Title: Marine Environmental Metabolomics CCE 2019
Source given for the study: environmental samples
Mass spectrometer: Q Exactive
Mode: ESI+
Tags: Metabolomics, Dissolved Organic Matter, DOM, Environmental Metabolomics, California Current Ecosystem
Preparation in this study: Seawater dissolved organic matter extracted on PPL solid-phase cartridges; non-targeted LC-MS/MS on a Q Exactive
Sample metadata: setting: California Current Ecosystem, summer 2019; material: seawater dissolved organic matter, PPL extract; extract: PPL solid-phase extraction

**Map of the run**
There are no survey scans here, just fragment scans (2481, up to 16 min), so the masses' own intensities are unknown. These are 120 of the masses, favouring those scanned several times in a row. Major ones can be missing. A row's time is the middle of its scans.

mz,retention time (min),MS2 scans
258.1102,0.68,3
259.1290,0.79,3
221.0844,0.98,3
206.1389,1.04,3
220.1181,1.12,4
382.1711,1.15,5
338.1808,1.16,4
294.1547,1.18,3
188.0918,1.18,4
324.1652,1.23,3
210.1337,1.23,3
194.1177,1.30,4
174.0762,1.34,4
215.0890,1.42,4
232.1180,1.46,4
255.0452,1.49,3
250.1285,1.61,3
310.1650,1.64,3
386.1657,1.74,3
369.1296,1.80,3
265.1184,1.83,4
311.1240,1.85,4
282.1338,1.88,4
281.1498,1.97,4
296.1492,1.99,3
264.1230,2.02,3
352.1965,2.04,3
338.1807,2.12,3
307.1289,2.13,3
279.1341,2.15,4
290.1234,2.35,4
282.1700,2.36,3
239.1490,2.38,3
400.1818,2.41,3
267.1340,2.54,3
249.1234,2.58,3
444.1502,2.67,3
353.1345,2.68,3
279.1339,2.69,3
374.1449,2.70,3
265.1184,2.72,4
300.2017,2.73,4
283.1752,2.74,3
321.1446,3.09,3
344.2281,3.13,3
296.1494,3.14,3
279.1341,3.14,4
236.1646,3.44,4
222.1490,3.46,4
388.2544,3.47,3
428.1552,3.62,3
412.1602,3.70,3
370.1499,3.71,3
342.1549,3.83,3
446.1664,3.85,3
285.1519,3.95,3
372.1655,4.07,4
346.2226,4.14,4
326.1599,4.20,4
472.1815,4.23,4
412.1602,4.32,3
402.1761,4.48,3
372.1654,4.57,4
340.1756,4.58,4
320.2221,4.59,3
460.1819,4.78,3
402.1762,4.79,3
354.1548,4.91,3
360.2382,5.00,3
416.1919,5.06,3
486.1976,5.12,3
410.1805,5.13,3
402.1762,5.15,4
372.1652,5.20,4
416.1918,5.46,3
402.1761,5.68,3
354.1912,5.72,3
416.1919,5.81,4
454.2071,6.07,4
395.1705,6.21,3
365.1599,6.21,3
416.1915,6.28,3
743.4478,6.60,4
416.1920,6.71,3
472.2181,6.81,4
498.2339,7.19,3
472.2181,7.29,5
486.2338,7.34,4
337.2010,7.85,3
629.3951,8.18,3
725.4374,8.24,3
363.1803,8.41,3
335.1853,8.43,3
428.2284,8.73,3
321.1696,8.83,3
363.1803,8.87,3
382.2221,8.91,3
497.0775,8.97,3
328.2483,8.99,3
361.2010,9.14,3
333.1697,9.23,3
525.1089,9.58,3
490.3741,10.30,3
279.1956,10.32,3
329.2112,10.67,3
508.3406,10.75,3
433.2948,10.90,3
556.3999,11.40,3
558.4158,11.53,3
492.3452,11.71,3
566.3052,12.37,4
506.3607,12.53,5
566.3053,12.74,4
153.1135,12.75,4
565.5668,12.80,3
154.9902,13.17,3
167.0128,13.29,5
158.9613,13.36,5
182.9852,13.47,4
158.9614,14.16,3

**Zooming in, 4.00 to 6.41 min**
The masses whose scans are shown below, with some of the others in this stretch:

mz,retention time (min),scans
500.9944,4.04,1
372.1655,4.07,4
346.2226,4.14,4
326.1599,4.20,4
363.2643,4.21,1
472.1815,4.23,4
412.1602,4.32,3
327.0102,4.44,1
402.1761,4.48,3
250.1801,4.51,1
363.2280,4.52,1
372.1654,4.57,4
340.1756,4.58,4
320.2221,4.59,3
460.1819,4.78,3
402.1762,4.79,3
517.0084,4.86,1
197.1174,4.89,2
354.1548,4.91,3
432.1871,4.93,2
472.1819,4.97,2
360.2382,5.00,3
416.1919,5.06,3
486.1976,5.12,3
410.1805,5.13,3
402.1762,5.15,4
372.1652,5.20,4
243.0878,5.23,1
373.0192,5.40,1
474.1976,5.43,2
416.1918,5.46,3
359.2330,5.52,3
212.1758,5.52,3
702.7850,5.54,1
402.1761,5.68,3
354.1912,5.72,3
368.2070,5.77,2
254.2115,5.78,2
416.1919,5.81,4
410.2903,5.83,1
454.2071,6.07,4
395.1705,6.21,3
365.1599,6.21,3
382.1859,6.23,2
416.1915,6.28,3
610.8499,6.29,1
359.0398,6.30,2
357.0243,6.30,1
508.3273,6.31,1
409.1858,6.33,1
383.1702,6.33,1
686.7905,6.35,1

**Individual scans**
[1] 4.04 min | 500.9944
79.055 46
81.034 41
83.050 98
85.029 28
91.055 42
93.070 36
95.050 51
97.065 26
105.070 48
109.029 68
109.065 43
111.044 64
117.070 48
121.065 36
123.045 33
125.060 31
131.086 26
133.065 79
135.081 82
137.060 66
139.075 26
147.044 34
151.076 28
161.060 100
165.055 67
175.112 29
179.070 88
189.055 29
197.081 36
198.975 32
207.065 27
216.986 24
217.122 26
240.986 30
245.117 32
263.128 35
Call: Low-mass fragments fit 135.081 C9H11O+, 111.044 C6H7O2+, 109.029 C6H5O2+, 95.050 C6H7O+, 83.050 C5H7O+.

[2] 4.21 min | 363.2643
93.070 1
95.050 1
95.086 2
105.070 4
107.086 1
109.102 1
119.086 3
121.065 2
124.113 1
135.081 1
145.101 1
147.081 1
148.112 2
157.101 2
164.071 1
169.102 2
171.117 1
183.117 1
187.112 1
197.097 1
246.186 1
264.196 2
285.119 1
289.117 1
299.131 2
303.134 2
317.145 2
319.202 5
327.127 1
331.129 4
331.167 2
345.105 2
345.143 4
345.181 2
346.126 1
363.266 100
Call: Low-mass fragments fit 157.101 C12H13+, 121.065 C8H9O+, 119.086 C9H11+, 105.070 C8H9+, 95.086 C7H11+.

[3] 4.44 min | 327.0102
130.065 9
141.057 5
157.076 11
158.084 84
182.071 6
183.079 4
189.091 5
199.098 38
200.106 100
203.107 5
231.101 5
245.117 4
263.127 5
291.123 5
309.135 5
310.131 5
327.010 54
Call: Unassigned.

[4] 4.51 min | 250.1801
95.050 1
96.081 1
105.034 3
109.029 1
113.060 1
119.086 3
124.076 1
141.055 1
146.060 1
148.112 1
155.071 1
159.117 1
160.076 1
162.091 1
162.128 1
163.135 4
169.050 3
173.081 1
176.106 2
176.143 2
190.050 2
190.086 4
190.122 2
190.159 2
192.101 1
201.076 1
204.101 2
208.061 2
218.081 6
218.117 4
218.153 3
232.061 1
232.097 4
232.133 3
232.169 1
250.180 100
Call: Neutral losses: H2O to 232.169, C2H4O2 to 190.159, C3H9NO2 to 159.117. Assigned product ions: 190.159 C13H20N+, 190.122 C12H16NO+, 119.086 C9H11+, 105.034 C7H5O+. Best ion formula, uncertain: C15H24NO2+.

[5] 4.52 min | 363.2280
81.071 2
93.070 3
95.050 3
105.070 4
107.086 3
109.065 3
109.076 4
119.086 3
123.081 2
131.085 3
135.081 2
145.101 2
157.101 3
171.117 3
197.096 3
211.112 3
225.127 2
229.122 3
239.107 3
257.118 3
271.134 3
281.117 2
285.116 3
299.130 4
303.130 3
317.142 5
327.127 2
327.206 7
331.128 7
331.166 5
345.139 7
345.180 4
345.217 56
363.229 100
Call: Neutral losses: H2O to 345.217. Ion formula C20H31N2O4+; adduct and structure open. A better scan would help confirm this.

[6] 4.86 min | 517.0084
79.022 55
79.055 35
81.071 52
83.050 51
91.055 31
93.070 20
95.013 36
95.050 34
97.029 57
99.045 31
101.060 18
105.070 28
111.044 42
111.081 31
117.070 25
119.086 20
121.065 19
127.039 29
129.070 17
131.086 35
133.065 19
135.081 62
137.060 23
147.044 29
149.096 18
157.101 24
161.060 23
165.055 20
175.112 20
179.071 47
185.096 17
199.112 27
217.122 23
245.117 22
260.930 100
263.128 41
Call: Low-mass fragments fit 135.081 C9H11O+, 111.044 C6H7O2+, 97.029 C5H5O2+, 83.050 C5H7O+, 81.071 C6H9+.

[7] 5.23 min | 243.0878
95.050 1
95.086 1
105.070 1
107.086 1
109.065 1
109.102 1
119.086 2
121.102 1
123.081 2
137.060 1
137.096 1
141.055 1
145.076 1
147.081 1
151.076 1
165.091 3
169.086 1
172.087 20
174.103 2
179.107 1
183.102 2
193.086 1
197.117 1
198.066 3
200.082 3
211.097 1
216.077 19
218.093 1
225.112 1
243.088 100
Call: Neutral losses: HCN to 216.077, HNCO to 200.082, CH3NO to 198.066. [M+H]+ of C12H10N4O2; probably lumichrome, Cc1cc2nc3[nH]c(=O)[nH]c(=O)c3nc2cc1C or a near isomer. Likely class: Pteridines and derivatives.

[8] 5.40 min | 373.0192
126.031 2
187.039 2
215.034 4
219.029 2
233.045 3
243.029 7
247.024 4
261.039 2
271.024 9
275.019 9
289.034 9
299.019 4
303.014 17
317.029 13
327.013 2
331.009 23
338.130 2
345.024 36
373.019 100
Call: Neutral losses: CO to 345.024, C2H2O to 331.009, C2H2O3 to 299.019. Tentative formulas, best first: C9H13N2O12S+, score 0.11.

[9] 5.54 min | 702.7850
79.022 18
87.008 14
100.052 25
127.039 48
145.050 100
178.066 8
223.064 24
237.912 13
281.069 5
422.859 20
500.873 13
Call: Low-mass fragments fit 127.039 C6H7O3+, 87.008 C3H3O3+.

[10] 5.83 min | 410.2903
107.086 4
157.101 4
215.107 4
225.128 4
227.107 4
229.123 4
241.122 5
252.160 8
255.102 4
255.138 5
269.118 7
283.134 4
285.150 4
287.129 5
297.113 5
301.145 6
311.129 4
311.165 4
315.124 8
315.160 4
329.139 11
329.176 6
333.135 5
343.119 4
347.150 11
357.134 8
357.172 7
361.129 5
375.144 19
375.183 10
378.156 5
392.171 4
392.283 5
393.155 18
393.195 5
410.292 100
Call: Low-mass fragments fit 157.101 C12H13+, 107.086 C8H11+.

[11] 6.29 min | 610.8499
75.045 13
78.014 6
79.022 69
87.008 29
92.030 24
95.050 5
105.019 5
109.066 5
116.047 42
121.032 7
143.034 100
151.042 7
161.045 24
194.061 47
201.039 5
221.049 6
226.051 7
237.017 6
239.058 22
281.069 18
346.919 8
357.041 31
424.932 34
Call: Low-mass fragments fit 87.008 C3H3O3+, 75.045 C3H7O2+.

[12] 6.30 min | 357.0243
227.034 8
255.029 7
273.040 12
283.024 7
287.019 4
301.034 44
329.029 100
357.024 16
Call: Neutral losses: CO to 329.029. C17H9O9+; most likely C17H8O9 as [M+H]+. No structure assigned.

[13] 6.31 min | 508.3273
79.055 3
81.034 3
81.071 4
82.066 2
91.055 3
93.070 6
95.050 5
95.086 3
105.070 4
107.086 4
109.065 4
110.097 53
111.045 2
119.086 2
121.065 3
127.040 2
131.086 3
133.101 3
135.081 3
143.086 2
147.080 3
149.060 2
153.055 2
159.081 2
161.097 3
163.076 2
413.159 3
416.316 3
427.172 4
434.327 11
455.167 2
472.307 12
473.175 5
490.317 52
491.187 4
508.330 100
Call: Ion formula C28H46NO7+; adduct and structure open.

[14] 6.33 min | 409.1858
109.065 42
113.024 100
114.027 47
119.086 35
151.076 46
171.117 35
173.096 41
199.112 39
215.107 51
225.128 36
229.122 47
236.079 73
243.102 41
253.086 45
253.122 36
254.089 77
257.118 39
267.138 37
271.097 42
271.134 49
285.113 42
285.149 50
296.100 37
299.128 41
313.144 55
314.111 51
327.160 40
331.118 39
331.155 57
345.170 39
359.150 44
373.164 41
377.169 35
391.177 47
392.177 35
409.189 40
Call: C21H29O8+; most likely C21H28O8 as [M+H]+. No structure assigned.

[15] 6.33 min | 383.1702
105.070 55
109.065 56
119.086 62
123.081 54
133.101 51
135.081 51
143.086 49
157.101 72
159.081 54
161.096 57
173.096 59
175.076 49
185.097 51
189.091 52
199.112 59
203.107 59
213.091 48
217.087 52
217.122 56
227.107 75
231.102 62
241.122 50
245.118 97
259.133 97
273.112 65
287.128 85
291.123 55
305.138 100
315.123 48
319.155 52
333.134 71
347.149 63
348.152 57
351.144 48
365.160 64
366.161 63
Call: C19H27O8+; most likely C19H26O8 as [M+H]+. No structure assigned.

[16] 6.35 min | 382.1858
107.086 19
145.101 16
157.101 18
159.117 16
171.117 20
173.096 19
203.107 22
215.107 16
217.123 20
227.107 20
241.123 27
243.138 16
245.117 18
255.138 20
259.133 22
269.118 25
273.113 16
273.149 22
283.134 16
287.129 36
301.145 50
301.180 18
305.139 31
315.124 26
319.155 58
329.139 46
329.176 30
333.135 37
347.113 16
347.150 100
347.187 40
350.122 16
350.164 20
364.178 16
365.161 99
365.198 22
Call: Ion formula C19H28NO7+; adduct and structure open.

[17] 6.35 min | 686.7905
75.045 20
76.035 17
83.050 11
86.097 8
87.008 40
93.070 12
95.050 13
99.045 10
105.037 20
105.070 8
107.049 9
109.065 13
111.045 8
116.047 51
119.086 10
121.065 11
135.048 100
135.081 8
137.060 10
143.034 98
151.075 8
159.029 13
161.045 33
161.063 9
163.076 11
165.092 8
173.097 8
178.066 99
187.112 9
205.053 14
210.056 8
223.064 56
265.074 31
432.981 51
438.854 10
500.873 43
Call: Low-mass fragments fit 159.029 C6H7O5+, 109.065 C7H9O+, 95.050 C6H7O+, 87.008 C3H3O3+, 75.045 C3H7O2+.

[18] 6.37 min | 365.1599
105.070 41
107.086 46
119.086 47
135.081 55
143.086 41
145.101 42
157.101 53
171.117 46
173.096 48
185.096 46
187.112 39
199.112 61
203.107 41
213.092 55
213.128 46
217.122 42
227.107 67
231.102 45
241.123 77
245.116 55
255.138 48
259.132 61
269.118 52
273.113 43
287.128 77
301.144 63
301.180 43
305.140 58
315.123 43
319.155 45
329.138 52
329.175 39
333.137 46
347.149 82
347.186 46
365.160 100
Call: Ion formula C19H25O7+; adduct and structure open.

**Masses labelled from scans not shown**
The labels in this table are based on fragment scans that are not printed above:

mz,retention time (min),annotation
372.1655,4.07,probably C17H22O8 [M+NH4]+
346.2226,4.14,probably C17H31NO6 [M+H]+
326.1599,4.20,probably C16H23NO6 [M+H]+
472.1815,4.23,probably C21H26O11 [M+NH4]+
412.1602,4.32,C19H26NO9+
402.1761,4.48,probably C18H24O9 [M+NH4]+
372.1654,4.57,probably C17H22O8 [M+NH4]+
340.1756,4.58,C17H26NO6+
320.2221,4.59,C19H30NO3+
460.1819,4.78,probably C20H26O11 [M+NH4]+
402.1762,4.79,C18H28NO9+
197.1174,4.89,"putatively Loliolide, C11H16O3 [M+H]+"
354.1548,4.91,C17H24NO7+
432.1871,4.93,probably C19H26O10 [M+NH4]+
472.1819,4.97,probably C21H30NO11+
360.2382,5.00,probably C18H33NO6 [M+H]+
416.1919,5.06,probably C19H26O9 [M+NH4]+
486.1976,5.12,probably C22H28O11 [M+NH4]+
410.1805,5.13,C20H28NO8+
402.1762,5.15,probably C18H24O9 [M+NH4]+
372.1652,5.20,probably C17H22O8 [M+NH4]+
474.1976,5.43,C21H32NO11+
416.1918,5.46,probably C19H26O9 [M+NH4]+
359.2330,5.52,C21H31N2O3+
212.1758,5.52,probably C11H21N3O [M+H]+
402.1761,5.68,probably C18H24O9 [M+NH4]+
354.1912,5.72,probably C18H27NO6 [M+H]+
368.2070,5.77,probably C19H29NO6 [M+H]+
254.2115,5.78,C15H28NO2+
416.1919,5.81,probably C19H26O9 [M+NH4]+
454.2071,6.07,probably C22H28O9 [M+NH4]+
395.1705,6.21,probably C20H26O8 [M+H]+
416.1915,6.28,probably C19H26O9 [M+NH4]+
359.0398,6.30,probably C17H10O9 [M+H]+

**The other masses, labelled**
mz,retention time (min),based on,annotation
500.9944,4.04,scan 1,unknown
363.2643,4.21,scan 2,unknown
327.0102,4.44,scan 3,unknown
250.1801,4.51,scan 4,tentatively C15H24NO2+
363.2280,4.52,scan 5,probably C20H31N2O4+
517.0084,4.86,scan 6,unknown
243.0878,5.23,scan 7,"likely lumichrome or an isomer, C12H10N4O2 [M+H]+"
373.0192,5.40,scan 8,unknown
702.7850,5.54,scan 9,unknown
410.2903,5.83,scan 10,unknown
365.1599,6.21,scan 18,C19H25O7+
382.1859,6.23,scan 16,C19H28NO7+
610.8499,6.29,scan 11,unknown
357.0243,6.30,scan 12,probably C17H8O9 [M+H]+
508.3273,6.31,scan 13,C28H46NO7+
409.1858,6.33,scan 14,probably C21H28O8 [M+H]+
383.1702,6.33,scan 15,probably C19H26O8 [M+H]+
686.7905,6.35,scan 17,unknown